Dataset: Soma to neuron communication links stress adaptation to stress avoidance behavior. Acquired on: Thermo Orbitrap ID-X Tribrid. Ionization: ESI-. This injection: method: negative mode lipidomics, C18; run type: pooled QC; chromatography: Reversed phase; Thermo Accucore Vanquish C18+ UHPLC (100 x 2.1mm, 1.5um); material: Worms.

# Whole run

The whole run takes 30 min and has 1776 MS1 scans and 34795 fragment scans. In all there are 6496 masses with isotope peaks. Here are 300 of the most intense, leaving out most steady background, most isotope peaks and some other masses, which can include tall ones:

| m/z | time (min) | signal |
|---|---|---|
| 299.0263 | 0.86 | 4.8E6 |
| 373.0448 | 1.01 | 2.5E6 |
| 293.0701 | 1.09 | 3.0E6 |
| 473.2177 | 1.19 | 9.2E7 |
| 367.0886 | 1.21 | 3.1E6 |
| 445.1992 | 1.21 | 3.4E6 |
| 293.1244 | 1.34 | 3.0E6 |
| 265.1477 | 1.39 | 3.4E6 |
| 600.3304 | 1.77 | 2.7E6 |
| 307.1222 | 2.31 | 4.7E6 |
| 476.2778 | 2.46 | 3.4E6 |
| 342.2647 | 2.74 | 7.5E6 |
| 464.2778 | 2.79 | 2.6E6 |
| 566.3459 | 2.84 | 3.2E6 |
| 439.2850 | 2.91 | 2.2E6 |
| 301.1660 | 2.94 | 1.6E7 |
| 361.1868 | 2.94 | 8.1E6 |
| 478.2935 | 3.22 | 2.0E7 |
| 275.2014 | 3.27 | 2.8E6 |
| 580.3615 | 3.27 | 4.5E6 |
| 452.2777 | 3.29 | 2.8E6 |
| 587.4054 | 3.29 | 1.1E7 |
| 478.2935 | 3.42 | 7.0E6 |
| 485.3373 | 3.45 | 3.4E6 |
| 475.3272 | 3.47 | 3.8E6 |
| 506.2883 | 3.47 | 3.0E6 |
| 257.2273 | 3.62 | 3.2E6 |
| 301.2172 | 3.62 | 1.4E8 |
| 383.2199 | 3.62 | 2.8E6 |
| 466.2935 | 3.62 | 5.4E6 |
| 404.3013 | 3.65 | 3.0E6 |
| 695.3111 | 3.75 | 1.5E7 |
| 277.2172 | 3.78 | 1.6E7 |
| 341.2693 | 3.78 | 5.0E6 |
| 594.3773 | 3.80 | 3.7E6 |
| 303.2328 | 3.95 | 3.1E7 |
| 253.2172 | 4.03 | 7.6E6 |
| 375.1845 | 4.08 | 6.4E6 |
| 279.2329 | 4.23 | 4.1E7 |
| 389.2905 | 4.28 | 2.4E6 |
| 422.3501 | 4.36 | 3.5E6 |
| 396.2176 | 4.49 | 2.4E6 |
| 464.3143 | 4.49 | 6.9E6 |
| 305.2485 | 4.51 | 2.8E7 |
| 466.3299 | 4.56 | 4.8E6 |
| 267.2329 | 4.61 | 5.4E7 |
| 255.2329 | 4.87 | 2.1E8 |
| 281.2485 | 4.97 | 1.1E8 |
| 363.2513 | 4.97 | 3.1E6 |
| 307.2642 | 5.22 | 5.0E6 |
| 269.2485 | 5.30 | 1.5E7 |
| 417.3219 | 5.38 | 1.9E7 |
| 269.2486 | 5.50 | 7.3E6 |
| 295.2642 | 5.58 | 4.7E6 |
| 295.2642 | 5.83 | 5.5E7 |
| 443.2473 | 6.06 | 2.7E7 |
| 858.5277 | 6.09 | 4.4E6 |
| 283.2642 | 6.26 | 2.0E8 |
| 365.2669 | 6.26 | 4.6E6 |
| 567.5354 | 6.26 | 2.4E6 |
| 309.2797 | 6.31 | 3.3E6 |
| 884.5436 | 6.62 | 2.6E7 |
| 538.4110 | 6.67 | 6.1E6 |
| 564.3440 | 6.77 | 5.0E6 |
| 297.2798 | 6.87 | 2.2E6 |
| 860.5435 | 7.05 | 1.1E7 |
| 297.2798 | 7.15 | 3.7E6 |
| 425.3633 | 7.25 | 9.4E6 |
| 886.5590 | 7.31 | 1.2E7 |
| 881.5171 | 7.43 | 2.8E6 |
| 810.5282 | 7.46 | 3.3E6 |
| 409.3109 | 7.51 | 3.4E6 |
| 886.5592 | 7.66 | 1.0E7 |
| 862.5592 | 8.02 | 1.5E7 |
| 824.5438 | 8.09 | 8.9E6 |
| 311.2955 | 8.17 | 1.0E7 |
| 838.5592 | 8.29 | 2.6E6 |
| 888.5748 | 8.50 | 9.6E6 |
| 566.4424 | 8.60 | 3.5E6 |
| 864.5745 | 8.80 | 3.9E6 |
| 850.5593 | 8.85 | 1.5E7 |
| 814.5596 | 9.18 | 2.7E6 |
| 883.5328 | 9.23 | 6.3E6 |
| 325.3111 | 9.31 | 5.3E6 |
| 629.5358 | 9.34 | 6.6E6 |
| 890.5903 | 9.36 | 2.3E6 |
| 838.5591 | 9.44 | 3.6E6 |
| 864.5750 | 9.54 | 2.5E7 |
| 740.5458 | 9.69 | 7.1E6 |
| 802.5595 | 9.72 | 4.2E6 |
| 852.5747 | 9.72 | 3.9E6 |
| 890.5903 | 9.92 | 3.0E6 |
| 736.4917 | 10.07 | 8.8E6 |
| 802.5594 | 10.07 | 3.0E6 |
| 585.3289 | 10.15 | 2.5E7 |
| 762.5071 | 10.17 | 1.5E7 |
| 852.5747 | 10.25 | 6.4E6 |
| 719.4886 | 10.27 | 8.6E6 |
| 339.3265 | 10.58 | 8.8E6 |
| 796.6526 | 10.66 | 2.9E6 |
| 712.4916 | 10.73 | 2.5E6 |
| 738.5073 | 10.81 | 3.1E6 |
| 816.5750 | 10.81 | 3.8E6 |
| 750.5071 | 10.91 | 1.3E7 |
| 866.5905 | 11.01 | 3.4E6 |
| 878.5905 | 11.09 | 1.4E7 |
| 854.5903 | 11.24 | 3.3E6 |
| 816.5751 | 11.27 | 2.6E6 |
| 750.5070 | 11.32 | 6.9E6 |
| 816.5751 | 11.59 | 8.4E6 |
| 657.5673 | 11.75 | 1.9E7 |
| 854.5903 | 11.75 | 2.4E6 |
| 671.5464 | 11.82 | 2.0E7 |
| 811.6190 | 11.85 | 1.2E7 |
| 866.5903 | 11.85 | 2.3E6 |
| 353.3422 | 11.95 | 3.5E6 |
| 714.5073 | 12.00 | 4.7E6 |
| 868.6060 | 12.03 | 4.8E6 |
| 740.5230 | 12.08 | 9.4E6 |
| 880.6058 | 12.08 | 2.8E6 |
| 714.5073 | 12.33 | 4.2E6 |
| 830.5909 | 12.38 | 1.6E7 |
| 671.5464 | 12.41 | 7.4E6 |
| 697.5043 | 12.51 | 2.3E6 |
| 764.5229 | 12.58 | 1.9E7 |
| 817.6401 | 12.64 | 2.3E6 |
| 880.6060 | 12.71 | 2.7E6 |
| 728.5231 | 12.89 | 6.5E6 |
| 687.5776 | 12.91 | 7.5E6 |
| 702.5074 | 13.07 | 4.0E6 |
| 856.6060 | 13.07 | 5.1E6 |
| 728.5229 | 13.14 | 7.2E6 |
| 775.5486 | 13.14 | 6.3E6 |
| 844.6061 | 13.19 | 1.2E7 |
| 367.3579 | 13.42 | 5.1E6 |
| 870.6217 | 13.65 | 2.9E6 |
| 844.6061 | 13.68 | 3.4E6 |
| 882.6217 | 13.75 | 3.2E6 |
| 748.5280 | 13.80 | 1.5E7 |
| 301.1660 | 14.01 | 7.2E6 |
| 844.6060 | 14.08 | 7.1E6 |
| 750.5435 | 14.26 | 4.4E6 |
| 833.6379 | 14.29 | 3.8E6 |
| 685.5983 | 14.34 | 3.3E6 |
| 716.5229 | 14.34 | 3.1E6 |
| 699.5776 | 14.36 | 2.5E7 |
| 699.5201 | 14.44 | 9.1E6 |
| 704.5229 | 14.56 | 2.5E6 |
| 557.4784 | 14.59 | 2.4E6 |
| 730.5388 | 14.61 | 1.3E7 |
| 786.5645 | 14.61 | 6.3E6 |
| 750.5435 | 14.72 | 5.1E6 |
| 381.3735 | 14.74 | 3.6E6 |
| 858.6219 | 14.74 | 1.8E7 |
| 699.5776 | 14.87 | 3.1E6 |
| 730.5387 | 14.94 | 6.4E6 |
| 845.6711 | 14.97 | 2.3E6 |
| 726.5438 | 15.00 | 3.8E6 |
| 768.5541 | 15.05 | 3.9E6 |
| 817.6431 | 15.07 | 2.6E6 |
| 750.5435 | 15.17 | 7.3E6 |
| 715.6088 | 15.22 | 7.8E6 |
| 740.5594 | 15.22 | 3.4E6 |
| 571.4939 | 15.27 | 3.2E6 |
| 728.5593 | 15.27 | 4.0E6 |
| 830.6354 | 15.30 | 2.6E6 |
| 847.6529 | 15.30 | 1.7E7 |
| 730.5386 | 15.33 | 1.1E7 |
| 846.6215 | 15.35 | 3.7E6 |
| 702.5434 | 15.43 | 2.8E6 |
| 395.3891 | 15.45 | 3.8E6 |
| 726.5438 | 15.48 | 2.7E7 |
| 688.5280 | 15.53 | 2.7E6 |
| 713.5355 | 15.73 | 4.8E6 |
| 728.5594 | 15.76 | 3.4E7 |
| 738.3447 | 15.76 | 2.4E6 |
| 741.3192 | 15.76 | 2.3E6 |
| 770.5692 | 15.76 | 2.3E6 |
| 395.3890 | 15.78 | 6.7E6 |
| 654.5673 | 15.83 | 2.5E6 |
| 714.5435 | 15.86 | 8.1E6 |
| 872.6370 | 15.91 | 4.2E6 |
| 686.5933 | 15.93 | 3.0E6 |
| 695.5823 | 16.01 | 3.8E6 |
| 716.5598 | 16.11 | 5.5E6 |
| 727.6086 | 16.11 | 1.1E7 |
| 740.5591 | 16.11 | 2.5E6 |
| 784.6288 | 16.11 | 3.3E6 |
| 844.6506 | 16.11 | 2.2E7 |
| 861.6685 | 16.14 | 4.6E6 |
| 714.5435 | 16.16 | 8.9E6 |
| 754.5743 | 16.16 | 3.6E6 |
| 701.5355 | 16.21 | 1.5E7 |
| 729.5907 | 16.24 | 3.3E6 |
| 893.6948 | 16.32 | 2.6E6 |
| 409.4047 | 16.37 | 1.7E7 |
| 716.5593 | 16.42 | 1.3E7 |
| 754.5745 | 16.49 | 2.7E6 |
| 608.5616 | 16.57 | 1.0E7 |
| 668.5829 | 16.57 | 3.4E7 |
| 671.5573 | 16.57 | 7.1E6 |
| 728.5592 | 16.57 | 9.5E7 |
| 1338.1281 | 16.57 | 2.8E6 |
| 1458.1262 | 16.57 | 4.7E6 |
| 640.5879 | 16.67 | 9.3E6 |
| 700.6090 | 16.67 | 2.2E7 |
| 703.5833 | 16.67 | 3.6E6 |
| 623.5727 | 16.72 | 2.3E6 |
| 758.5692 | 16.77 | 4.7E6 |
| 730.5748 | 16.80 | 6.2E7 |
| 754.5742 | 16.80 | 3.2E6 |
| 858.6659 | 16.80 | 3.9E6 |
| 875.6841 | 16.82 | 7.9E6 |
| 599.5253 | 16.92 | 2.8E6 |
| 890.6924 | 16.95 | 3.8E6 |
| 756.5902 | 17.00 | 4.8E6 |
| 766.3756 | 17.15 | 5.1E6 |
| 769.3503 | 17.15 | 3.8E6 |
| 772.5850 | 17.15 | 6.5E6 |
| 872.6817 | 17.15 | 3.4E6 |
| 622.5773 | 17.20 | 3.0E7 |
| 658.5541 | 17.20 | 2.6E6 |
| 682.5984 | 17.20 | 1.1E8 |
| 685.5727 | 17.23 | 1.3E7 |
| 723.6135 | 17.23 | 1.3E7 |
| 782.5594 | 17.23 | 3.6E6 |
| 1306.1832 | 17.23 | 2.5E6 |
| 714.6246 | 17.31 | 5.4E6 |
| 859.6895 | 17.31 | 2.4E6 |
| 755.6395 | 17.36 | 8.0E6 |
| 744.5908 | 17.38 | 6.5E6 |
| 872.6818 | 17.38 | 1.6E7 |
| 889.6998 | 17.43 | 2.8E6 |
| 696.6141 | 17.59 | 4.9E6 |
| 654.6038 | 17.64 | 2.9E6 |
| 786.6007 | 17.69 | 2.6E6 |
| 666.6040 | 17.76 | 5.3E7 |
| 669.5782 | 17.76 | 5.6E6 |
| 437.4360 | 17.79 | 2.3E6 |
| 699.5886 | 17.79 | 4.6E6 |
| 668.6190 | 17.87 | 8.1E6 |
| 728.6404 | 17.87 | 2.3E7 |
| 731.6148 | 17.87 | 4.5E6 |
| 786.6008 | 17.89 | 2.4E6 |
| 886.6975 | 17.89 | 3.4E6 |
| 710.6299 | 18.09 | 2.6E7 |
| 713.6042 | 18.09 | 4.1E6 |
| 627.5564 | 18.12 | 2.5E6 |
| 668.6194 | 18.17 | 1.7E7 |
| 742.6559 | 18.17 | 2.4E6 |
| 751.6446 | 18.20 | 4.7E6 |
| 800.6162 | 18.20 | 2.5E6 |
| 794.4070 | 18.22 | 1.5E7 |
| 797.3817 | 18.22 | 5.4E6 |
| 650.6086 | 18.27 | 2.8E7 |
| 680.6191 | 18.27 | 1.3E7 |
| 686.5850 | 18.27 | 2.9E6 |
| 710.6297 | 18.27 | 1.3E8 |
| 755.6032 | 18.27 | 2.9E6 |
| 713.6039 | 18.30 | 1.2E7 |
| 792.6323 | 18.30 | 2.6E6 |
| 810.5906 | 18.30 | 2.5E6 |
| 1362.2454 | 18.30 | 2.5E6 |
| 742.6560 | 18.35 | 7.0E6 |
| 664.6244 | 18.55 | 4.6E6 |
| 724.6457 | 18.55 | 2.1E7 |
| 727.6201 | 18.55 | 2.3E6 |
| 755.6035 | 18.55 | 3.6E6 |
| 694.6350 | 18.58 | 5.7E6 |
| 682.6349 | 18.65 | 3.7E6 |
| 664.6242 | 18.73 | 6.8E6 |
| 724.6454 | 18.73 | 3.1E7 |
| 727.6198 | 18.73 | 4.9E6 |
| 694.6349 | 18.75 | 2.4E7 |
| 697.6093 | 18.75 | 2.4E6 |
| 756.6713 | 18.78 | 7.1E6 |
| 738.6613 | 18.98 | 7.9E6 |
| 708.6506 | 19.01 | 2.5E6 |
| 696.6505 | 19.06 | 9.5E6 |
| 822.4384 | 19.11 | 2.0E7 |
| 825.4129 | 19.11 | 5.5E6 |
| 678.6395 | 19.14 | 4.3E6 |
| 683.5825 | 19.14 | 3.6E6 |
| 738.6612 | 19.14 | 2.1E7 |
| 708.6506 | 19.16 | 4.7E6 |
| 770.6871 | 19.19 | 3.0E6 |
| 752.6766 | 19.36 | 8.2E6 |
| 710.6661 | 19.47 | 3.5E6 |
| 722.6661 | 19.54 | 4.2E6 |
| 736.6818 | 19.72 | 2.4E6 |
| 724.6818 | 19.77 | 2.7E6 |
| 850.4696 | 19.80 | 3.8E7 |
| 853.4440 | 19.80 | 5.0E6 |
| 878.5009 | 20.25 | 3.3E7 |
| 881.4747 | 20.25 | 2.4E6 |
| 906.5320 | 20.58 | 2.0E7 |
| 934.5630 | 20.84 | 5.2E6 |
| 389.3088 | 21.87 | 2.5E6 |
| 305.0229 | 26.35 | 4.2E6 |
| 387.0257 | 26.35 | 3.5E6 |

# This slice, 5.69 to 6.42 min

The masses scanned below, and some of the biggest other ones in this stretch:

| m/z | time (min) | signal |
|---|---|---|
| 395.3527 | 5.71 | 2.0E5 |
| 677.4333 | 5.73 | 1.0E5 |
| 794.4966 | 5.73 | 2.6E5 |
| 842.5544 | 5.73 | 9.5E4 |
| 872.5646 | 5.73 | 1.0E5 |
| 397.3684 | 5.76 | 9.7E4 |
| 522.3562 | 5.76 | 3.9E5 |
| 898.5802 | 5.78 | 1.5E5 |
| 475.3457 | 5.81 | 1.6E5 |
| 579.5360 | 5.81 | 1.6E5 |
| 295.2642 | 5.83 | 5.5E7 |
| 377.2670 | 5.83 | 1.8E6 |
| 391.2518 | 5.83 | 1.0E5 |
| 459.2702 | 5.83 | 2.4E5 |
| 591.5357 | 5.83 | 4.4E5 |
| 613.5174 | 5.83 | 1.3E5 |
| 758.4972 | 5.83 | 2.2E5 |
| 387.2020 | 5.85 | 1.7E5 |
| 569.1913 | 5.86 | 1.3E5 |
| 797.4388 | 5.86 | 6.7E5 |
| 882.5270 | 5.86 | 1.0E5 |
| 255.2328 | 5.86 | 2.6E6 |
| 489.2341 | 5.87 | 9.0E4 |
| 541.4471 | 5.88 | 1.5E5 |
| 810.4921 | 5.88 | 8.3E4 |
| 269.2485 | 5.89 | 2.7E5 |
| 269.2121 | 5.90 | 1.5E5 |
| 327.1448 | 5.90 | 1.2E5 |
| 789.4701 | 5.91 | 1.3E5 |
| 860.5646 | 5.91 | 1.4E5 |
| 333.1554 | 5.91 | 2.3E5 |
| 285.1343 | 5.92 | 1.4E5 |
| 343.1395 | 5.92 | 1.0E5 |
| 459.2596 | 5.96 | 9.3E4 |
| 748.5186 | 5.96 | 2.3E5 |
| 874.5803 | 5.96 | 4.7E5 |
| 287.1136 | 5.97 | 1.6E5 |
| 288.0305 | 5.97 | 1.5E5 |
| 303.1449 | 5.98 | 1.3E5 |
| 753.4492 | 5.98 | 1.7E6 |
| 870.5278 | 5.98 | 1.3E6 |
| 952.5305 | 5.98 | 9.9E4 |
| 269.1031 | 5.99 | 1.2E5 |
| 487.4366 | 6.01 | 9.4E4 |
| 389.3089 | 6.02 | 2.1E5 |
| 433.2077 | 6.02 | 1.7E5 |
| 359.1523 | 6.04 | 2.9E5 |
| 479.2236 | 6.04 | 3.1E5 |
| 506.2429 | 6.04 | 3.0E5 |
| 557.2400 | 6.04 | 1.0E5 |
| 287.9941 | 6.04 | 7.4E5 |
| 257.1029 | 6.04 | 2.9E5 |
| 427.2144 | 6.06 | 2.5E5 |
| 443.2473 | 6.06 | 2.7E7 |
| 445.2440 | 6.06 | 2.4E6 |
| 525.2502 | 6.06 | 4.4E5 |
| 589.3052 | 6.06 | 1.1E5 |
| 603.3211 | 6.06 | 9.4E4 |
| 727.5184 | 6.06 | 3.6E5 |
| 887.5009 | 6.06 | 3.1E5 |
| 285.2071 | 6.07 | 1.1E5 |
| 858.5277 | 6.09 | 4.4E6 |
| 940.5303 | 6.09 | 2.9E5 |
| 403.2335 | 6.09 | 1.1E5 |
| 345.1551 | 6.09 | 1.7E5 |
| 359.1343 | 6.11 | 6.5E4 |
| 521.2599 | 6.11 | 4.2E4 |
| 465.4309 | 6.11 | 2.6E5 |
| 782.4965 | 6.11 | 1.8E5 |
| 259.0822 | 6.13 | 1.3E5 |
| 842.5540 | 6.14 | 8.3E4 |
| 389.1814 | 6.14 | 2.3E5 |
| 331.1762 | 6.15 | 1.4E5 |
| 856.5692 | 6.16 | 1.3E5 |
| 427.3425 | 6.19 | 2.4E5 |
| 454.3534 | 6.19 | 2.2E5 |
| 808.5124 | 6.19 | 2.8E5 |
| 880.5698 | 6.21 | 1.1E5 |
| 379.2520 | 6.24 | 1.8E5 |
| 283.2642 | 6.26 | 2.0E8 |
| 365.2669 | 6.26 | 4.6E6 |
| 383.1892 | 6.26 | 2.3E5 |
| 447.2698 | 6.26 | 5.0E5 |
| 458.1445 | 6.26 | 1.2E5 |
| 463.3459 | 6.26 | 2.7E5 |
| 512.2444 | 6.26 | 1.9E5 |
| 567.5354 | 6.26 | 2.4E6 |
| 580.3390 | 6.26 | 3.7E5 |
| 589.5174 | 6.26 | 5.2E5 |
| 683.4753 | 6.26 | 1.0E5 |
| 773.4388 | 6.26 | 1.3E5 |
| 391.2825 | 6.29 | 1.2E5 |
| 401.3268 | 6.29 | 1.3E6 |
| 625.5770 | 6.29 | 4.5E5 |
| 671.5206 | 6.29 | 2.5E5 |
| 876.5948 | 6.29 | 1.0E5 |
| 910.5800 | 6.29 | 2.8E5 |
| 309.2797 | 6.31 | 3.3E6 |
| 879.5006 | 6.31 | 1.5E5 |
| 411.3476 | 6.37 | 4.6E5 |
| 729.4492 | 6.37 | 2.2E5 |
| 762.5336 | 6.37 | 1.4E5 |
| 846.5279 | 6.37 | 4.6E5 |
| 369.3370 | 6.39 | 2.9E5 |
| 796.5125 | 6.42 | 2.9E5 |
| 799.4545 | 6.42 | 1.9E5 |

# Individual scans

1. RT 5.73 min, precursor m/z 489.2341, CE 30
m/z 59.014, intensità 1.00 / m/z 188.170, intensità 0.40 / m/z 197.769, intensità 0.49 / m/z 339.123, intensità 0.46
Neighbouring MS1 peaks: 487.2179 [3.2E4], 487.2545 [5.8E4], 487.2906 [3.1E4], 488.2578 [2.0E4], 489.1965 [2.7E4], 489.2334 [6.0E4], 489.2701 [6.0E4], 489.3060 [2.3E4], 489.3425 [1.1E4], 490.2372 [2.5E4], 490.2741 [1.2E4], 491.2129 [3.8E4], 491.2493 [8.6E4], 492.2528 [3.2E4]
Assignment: Best ion formula, uncertain: C23H37O11-. This scan alone may not settle the call. Much of the strong signal is not assigned to this ion. The spectrum may be mixed.

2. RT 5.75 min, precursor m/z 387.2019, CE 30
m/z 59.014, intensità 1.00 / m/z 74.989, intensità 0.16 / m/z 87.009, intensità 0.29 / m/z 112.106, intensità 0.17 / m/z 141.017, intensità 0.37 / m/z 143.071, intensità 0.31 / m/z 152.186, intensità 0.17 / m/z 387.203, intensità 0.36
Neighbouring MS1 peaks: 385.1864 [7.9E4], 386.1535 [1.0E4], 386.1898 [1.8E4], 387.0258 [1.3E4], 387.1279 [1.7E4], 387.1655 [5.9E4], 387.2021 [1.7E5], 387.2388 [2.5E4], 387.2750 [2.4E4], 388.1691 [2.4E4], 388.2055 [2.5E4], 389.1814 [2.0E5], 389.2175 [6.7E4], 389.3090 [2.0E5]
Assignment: Best ion formula, uncertain: C19H31O8-. Confidence 0.57.

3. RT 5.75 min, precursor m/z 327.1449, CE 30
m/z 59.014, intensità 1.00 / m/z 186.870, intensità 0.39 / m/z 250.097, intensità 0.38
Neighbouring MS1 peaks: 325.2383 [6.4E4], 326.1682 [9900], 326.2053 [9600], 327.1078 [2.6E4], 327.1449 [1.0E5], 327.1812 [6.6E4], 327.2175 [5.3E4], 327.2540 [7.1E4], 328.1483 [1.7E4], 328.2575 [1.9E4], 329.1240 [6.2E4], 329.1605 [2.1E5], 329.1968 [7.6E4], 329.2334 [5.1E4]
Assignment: Best ion formula, uncertain: C16H23O7-. This scan alone may not settle the call. Confidence 0.84. The spectrum may be mixed.

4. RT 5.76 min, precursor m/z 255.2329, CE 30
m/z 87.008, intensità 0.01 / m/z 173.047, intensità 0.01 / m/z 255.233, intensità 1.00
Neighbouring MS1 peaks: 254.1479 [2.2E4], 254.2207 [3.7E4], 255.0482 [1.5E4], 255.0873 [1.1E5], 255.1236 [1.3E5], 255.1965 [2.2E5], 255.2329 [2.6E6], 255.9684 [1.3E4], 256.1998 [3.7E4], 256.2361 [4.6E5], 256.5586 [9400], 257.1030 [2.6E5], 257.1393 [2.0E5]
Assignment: Best ion formula, uncertain: C16H31O2-. This scan alone may not settle the call.

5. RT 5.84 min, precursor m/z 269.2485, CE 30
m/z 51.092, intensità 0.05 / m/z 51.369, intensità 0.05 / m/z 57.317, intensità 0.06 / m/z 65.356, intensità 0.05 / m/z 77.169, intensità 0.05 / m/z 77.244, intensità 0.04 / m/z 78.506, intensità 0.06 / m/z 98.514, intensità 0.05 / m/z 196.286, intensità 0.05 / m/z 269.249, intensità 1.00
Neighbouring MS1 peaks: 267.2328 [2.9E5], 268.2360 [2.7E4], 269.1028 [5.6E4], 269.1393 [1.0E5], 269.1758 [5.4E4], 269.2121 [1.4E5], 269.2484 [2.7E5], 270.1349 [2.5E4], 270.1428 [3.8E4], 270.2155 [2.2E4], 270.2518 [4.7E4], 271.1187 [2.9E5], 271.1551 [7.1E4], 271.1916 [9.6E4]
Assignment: The ion is C17H33O2-. This scan alone may not settle the call. The spectrum may be mixed.

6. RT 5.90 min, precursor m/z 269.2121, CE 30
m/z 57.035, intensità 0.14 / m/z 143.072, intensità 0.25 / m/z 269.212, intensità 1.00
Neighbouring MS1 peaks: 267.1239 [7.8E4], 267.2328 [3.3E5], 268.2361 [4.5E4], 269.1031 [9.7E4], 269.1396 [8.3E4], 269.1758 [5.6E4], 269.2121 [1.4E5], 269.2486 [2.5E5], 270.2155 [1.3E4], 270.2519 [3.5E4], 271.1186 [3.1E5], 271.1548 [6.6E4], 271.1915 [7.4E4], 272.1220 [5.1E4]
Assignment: The ion is C16H29O3-. This scan alone may not settle the call. Confidence 0.91. The spectrum may be mixed.

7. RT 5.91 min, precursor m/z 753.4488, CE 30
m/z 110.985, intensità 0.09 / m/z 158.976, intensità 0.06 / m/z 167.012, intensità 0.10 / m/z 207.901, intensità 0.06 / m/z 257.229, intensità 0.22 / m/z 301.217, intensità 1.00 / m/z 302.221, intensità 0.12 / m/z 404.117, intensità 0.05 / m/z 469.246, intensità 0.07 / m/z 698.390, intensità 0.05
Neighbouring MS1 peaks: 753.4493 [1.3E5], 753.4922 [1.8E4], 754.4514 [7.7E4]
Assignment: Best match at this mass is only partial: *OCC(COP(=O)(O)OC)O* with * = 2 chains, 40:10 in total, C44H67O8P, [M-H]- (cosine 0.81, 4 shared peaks).

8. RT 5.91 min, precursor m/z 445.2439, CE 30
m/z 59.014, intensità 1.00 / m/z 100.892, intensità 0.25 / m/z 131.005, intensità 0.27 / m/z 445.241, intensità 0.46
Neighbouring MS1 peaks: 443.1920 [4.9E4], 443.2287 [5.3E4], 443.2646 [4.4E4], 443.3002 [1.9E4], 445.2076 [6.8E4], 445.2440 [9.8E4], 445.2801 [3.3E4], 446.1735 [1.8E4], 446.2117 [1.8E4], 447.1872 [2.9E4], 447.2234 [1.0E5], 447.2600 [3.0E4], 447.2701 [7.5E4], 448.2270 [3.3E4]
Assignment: Best ion formula, uncertain: C22H37O9-. This scan alone may not settle the call. Confidence 0.89. The spectrum may be mixed.

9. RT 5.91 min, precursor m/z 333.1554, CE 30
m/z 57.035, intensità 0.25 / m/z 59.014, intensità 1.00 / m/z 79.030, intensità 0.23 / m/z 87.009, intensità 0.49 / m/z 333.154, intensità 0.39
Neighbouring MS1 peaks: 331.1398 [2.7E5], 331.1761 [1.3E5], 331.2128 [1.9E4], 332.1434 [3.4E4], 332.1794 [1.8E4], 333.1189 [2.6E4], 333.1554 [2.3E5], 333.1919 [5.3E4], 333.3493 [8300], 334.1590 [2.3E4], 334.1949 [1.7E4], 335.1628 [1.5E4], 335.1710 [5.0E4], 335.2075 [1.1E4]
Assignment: Best ion formula, uncertain: C15H25O8-. Confidence 0.57.

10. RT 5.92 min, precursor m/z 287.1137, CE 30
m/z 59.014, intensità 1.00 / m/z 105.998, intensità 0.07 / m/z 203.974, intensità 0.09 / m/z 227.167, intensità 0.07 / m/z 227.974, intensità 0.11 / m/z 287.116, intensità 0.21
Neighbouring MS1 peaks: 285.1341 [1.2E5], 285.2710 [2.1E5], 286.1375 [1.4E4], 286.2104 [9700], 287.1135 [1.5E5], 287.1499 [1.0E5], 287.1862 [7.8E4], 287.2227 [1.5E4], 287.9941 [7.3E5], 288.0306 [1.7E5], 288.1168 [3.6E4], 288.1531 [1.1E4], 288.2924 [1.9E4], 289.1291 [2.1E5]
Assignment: Best ion formula, uncertain: C13H19O7-. Confidence 0.56. The spectrum may be mixed.

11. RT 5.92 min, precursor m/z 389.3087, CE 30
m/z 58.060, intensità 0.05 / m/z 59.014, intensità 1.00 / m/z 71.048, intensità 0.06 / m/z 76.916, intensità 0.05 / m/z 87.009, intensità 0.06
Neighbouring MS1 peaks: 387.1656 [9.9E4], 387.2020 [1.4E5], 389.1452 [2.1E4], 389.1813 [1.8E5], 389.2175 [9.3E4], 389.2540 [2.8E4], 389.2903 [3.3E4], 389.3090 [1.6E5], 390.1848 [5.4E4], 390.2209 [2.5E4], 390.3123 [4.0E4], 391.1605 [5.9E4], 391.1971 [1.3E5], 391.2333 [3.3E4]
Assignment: Ranked ion formulas (unconfirmed): C22H45O3S- 0.13. The spectrum may be mixed.

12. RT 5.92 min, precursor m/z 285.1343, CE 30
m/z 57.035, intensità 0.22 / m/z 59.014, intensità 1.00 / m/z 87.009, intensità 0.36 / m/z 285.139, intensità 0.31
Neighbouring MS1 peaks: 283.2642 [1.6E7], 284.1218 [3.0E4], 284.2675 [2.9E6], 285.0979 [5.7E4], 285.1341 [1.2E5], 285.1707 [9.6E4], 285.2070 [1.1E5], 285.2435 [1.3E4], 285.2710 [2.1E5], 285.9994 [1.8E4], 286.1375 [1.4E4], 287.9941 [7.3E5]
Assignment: Ion C14H21O6-, likely [M-H]- of C14H22O6; structure open. Confidence 0.71. The spectrum may be mixed.

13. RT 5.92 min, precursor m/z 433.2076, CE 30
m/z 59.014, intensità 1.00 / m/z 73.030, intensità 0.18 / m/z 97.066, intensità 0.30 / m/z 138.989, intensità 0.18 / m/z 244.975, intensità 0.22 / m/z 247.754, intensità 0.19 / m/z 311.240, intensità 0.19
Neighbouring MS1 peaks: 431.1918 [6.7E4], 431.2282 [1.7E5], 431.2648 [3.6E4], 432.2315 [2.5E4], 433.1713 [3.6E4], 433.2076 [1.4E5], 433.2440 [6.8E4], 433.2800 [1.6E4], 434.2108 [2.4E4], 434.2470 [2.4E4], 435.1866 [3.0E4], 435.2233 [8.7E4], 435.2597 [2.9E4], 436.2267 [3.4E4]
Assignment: Best ion formula, uncertain: C20H33O10-. Confidence 0.52.

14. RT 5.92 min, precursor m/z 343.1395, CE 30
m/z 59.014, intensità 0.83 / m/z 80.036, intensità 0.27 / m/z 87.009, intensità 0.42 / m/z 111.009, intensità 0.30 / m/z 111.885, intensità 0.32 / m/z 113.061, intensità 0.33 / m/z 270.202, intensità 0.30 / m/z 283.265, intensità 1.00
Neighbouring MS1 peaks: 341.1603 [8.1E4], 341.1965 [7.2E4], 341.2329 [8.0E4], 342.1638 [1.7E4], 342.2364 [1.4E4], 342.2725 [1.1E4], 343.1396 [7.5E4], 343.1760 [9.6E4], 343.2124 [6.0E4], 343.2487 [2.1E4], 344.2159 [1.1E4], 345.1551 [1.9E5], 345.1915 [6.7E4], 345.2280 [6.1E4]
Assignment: Best ion formula, uncertain: C16H23O8-. This scan alone may not settle the call. Much of the strong signal is not assigned to this ion. The spectrum may be mixed.

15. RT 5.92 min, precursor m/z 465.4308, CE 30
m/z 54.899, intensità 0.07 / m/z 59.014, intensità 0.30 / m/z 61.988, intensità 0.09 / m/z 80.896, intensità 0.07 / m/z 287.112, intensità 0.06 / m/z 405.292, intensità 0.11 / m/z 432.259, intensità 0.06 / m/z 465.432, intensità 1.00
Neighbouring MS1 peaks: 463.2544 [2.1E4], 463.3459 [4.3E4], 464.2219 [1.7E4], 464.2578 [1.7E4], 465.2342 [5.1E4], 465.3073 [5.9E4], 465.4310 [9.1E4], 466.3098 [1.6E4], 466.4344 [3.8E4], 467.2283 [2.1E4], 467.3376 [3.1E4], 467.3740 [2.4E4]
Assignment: Best ion formula, uncertain: C30H57O3-. The spectrum may be mixed.

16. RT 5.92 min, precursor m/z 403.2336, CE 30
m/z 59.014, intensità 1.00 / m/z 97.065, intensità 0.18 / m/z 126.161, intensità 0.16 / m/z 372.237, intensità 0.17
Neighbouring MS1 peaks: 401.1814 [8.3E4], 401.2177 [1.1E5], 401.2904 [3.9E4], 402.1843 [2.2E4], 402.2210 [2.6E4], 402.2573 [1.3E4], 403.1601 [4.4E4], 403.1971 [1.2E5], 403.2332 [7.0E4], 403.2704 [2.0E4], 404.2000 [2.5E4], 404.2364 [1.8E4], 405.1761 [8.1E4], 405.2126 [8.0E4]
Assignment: Best ion formula, uncertain: C20H35O8-. Confidence 0.83. The spectrum may be mixed.

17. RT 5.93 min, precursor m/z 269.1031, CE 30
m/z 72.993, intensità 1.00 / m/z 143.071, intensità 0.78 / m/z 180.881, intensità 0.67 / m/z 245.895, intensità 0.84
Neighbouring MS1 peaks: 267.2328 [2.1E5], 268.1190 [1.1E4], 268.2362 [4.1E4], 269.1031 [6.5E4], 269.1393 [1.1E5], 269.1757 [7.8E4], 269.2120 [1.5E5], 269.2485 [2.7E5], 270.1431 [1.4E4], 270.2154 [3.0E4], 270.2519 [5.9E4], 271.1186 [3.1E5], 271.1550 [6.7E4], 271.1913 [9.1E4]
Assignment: Best ion formula, uncertain: C13H17O6-. This ion alone may not settle the call. Confidence 0.54. The spectrum may be mixed.

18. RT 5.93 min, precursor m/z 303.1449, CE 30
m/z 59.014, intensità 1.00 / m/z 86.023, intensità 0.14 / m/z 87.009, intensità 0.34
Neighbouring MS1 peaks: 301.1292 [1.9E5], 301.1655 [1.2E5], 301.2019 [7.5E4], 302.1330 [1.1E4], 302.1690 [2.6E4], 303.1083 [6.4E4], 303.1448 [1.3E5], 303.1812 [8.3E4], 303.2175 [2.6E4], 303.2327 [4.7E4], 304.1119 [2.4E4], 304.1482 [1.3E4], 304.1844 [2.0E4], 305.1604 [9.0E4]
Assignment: Best ion formula, uncertain: C14H23O7-. Confidence 0.54. The spectrum may be mixed.

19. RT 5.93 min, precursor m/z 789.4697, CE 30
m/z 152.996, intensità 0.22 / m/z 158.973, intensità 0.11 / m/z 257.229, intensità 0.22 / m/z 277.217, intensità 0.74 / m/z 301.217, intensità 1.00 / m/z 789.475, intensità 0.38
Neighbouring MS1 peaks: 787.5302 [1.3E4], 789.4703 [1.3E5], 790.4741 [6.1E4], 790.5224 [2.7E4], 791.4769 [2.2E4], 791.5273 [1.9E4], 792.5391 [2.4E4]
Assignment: phosphatidylglycerol (or its isomer BMP); PG 18:3_20:5; C44H71O10P; [M-H]-. Chain lengths come from the fragments; sn-positions and double-bond positions are open.

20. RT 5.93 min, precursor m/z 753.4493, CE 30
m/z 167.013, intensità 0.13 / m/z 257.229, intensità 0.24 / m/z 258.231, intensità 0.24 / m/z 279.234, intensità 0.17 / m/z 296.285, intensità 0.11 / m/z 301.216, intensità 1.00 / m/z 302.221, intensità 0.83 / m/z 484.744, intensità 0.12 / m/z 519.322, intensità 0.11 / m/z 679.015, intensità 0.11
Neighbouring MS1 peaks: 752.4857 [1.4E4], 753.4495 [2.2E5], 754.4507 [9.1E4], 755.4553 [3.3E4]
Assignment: The ion is C44H66O8P-. This scan alone may not settle the call.

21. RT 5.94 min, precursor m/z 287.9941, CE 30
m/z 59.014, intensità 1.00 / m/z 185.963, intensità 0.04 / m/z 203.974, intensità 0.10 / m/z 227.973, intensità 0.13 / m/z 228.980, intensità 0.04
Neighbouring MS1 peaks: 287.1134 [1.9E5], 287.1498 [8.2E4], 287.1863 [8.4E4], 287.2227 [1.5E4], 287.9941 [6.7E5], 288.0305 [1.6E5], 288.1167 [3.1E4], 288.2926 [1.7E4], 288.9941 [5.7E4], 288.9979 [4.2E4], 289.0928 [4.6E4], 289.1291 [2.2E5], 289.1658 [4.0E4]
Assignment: Precursor loses C2H4O2 to 227.973. Ranked ion formulas (unconfirmed): C8H8N3O5P2- 0.55; C6H11NO8PS- 0.19. Top candidate: [M-H]- of C8H9N3O5P2.

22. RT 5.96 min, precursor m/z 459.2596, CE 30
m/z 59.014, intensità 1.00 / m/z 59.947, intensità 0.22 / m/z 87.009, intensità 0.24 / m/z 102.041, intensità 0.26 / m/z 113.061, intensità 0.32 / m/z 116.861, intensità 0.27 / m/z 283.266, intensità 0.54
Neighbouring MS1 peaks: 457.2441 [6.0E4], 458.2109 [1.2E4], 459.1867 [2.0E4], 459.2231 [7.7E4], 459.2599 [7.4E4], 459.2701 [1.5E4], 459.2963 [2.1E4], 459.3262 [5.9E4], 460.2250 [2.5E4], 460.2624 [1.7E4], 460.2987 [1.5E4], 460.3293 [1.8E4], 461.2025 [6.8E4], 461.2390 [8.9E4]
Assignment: Best ion formula, uncertain: C23H39O9-. This ion alone may not settle the call. Confidence 0.87. The spectrum may be mixed.

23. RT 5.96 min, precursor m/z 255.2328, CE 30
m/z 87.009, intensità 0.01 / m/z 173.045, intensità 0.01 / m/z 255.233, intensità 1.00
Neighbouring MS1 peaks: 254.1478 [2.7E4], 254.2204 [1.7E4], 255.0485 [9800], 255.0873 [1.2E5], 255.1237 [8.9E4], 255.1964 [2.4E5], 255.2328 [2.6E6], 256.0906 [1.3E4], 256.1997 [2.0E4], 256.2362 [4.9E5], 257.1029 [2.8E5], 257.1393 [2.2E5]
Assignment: Best ion formula, uncertain: C16H31O2-. This scan alone may not settle the call.

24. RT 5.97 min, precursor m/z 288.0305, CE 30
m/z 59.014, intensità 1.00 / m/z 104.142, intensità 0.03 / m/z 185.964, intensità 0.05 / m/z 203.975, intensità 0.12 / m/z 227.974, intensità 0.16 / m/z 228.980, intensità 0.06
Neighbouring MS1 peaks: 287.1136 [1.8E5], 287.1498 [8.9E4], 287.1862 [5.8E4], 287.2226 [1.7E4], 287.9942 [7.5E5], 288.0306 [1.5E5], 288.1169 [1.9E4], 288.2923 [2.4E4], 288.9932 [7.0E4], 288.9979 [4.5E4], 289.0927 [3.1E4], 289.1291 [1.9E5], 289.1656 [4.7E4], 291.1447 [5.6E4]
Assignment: Ranked ion formulas (unconfirmed): C11H12Cl2N3O2- 0.28. The spectrum may be mixed.

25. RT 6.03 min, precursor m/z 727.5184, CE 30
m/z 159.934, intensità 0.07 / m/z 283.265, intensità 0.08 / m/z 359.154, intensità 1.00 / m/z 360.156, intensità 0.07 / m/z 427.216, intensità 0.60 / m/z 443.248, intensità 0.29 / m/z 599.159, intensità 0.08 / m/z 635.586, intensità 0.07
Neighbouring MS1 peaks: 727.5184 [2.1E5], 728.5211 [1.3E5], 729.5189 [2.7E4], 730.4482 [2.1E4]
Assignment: Ranked ion formulas (unconfirmed): C41H75O8S- 0.09.

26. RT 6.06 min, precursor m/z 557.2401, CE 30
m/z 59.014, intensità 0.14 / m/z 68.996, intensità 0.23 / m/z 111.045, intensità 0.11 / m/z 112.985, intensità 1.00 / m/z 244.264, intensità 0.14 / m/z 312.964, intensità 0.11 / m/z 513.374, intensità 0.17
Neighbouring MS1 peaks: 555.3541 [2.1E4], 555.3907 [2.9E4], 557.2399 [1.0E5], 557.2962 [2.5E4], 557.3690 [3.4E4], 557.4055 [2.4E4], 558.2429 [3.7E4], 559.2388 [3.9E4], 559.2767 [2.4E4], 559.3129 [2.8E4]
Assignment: No annotation.

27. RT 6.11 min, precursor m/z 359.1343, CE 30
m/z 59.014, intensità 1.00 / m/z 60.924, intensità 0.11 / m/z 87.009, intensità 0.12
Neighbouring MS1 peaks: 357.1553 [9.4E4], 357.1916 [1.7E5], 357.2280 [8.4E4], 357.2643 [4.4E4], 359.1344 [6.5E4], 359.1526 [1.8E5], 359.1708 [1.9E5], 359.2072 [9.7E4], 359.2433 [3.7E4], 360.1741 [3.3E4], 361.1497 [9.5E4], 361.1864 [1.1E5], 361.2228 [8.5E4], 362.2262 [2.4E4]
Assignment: The ion is C16H23O9-. Confidence 0.92.

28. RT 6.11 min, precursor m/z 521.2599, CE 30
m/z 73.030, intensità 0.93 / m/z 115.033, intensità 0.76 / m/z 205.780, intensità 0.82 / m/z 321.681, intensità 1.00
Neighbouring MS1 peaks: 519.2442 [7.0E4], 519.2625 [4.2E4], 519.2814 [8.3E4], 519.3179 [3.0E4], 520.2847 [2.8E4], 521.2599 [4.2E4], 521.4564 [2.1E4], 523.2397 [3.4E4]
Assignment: Best ion formula, uncertain: C24H41O12-. This ion alone may not settle the call.

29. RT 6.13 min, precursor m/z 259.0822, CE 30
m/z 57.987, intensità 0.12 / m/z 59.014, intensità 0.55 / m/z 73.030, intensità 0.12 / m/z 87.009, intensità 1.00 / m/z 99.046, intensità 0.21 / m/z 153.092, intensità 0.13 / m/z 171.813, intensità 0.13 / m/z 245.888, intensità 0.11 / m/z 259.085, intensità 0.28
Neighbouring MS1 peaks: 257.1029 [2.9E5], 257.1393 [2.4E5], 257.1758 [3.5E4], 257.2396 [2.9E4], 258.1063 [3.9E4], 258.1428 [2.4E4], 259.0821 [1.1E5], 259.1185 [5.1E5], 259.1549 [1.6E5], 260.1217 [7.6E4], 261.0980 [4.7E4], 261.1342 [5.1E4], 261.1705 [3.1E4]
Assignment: The ion is C11H15O7-. Confidence 0.99.

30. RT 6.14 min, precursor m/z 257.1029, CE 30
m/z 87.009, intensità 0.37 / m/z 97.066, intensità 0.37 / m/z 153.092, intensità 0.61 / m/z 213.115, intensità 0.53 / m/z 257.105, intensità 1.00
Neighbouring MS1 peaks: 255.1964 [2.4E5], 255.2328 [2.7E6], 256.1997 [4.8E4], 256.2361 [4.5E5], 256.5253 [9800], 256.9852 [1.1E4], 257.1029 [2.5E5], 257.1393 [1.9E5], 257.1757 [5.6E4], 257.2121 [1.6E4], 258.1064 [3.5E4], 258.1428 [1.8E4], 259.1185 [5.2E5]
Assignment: The ion is C12H17O6-. Confidence 0.93.

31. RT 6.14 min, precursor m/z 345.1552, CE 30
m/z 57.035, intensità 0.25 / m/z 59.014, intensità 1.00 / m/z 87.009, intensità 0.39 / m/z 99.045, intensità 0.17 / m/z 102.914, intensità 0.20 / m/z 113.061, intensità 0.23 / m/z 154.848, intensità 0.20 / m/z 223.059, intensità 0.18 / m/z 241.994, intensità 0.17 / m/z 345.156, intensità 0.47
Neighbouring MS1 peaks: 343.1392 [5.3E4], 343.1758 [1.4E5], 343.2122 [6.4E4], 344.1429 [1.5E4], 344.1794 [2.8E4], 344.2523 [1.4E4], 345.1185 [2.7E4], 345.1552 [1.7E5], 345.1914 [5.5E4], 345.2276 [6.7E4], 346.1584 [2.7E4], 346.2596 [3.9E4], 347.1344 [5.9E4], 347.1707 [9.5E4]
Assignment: The ion is C16H25O8-. Confidence 0.97.

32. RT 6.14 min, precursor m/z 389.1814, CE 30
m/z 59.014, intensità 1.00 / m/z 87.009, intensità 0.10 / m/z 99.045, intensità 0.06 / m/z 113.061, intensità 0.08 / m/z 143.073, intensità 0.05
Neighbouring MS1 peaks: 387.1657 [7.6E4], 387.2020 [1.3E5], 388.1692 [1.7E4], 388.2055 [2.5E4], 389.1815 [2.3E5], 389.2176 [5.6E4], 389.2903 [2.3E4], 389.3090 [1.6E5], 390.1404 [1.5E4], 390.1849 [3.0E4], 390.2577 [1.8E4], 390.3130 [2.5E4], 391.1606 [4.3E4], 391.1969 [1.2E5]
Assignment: The ion is C18H29O9-. Confidence 0.98.

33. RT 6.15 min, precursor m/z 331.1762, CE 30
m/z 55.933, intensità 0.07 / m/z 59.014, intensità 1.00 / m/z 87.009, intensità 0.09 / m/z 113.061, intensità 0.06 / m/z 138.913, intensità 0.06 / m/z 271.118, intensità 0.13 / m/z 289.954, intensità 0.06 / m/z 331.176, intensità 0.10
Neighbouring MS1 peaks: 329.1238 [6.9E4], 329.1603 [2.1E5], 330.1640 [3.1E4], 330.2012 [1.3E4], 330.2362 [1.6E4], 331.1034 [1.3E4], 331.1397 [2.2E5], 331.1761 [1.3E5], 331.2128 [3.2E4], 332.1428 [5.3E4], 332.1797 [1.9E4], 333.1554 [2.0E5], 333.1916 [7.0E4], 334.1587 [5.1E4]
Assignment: The ion is C16H27O7-. Confidence 0.98.

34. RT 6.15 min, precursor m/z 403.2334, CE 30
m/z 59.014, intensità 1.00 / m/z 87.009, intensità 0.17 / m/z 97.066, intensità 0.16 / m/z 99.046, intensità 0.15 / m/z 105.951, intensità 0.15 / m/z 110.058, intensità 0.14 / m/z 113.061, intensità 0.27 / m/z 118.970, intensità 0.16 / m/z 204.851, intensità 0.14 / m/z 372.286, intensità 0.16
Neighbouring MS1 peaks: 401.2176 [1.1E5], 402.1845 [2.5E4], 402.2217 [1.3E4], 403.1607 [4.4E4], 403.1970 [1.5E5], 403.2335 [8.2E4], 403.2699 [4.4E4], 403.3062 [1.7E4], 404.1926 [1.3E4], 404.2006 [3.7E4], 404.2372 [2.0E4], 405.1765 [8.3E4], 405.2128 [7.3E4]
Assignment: The ion is C20H35O8-. Confidence 0.98.

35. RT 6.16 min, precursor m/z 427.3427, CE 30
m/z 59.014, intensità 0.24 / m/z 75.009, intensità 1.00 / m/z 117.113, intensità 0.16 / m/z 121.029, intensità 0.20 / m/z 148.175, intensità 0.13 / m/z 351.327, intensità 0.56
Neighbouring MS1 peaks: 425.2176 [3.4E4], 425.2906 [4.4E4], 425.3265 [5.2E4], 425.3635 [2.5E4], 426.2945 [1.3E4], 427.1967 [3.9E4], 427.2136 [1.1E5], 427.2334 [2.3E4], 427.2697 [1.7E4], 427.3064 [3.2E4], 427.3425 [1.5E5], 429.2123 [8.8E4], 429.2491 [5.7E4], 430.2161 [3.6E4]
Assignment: The ion is C25H47O5-. This ion alone may not settle the call. Confidence 0.91.

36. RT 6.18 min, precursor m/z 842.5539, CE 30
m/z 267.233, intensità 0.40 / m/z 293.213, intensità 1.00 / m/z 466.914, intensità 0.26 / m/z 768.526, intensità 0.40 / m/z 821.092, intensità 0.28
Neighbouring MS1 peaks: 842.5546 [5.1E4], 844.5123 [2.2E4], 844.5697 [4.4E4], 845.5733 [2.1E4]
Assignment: Best ion formula, uncertain: C45H81NO11P-. Confidence 0.73.

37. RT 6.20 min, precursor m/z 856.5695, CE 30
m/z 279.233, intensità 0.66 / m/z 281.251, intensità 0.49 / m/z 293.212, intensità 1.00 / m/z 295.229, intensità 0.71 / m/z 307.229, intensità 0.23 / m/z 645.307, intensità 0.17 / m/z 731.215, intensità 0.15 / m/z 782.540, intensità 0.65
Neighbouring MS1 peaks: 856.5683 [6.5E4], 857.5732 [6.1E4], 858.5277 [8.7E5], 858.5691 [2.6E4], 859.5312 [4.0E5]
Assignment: Lipid PC 36:4;O (C44H80NO9P, [M+CH3COO]-); chains and positions are not fixed. Confidence 0.95.

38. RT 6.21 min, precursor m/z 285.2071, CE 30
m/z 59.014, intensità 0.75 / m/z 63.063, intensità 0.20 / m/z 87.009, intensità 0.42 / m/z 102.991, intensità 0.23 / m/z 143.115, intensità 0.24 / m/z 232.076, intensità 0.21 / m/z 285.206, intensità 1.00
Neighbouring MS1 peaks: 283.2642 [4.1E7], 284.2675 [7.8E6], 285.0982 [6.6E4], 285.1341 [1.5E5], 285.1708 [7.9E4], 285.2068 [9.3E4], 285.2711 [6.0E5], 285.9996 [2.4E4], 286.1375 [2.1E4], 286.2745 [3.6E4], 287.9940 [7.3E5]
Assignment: Best ion formula, uncertain: C16H29O4-. Confidence 0.67. The spectrum may be mixed.

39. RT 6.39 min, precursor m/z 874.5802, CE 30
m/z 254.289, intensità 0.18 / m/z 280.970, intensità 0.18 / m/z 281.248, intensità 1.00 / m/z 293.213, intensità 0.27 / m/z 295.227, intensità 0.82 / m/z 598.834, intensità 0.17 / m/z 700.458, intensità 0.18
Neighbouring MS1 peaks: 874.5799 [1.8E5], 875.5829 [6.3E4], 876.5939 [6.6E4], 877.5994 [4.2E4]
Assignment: Likely the lipid PC 36:3;O2 (C44H82NO10P, [M+CH3COO]-). This scan alone may not settle the call. Confidence 0.71.

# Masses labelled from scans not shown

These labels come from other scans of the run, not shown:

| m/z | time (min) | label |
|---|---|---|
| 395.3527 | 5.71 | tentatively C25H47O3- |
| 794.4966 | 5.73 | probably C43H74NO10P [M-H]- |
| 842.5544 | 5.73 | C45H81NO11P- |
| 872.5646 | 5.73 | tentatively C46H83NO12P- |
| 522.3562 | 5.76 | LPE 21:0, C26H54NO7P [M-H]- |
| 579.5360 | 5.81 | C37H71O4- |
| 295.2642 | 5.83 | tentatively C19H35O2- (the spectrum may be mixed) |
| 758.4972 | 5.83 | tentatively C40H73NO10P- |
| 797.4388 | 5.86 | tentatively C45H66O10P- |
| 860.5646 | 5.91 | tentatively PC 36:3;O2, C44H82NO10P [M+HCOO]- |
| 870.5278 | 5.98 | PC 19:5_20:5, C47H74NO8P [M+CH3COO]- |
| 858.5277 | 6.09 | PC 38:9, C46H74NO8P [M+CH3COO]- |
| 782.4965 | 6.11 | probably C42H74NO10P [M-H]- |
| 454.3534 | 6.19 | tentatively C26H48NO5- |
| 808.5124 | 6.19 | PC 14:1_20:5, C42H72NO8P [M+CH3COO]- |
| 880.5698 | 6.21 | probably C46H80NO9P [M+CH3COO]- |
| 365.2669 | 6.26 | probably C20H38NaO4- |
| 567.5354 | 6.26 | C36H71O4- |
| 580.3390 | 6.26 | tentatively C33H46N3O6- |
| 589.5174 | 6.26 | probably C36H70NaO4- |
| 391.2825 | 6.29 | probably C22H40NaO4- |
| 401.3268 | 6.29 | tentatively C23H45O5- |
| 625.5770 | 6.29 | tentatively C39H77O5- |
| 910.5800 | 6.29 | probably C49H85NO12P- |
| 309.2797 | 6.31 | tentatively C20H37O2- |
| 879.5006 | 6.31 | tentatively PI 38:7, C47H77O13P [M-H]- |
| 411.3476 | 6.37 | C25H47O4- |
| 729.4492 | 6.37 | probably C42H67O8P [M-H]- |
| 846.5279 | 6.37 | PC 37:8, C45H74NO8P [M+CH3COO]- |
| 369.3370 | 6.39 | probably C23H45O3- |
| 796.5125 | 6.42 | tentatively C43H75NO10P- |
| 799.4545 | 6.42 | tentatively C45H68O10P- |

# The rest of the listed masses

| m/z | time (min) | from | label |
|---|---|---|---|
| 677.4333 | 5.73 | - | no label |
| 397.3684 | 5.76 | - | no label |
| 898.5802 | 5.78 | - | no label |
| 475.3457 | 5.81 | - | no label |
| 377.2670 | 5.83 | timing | probably [M-H+CH3COONa]- of the molecule that gives 295.2642 (tentatively C19H36O2) |
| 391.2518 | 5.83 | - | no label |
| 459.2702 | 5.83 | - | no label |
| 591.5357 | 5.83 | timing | probably [2M-H]- of the molecule that gives 295.2642 (tentatively C19H36O2) |
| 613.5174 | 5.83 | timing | probably [2M+Na-2H]- of the molecule that gives 295.2642 (tentatively C19H36O2) |
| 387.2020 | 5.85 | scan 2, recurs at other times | tentatively C19H31O8- (perhaps background, or a peak's tail) |
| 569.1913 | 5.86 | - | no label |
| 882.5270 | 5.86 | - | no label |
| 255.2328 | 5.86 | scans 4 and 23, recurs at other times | tentatively C16H31O2- (perhaps background, or a peak's tail) |
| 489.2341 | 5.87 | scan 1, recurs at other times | tentatively C23H37O11- (the spectrum may be mixed) (perhaps background, or a peak's tail) |
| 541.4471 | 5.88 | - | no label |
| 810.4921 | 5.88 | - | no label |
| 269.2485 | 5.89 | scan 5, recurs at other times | probably C17H33O2- (the spectrum may be mixed) (perhaps background, or a peak's tail) |
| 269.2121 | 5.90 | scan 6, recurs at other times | probably C16H29O3- (the spectrum may be mixed) (perhaps background, or a peak's tail) |
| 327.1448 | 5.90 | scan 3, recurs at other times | tentatively C16H23O7- (the spectrum may be mixed) (perhaps background, or a peak's tail) |
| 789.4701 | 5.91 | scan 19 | PG 18:3_20:5 or its isomer BMP, C44H71O10P [M-H]- |
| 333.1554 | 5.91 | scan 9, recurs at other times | tentatively C15H25O8- (perhaps background, or a peak's tail) |
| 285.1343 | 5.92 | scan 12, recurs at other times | probably C14H22O6 [M-H]- (the spectrum may be mixed) (perhaps background, or a peak's tail) |
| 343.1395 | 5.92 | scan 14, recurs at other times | tentatively C16H23O8- (the spectrum may be mixed) (perhaps background, or a peak's tail) |
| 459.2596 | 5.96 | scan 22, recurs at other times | tentatively C23H39O9- (the spectrum may be mixed) (perhaps background, or a peak's tail) |
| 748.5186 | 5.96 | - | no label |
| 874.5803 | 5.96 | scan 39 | likely PC 36:3;O2, C44H82NO10P [M+CH3COO]- |
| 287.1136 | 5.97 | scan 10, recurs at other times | tentatively C13H19O7- (the spectrum may be mixed) (perhaps background, or a peak's tail) |
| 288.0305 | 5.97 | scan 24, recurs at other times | no label (perhaps background, or a peak's tail) |
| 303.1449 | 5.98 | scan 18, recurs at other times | tentatively C14H23O7- (the spectrum may be mixed) (perhaps background, or a peak's tail) |
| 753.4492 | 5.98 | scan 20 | probably C44H66O8P- |
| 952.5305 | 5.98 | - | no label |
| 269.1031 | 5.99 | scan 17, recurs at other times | tentatively C13H17O6- (the spectrum may be mixed) (perhaps background, or a peak's tail) |
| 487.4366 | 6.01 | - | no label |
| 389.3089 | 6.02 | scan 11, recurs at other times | no label (perhaps background, or a peak's tail) |
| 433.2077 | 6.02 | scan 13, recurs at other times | tentatively C20H33O10- (perhaps background, or a peak's tail) |
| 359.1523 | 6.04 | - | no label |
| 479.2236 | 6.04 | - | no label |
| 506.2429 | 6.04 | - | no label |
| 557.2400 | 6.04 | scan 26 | no label |
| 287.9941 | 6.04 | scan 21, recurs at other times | no label (perhaps background, or a peak's tail) |
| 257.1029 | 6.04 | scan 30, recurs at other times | C12H17O6- (perhaps background, or a peak's tail) |
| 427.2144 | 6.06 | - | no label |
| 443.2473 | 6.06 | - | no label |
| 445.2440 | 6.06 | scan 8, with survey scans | probably an isotope peak of 443.2473, and not the ion that its scan alone suggests |
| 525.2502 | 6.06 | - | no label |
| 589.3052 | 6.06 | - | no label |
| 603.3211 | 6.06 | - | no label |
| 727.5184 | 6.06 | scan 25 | no label |
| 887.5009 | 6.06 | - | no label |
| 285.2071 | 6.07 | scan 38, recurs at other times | tentatively C16H29O4- (the spectrum may be mixed) (perhaps background, or a peak's tail) |
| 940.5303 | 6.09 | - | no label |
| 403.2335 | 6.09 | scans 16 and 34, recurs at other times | tentatively C20H35O8- (the spectrum may be mixed) (perhaps background, or a peak's tail) |
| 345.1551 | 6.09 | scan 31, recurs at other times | C16H25O8- (perhaps background, or a peak's tail) |
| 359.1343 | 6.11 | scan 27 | C16H23O9- |
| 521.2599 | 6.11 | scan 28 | tentatively C24H41O12- |
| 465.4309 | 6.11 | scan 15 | tentatively C30H57O3- (the spectrum may be mixed) |
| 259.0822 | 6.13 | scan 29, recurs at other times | C11H15O7- (perhaps background, or a peak's tail) |
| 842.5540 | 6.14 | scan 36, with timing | probably [M+HCOO]- of the molecule that gives 856.5692 (PC 36:4;O) |
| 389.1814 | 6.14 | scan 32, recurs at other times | C18H29O9- (perhaps background, or a peak's tail) |
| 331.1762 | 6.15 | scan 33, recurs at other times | C16H27O7- (perhaps background, or a peak's tail) |
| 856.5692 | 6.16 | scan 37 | PC 36:4;O, C44H80NO9P [M+CH3COO]- |
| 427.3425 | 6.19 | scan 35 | probably C25H47O5- |
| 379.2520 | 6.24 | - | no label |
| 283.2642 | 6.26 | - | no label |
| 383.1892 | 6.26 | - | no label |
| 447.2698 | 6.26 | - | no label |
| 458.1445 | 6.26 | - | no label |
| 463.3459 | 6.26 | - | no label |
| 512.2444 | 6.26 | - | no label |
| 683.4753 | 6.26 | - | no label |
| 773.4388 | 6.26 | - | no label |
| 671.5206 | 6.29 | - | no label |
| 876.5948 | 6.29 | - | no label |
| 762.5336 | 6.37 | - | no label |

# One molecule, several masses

- At 5.83 min, 4 masses probably come from one molecule, C19H36O2: 295.2642 [M-H]-, 377.2670 [M-H+CH3COONa]-, 591.5357 [2M-H]- and 613.5174 [2M+Na-2H]-.
- At 6.16 min, 2 masses probably come from one molecule, PC 36:4;O (C44H80NO9P): 856.5692 [M+CH3COO]- and 842.5540 [M+HCOO]-.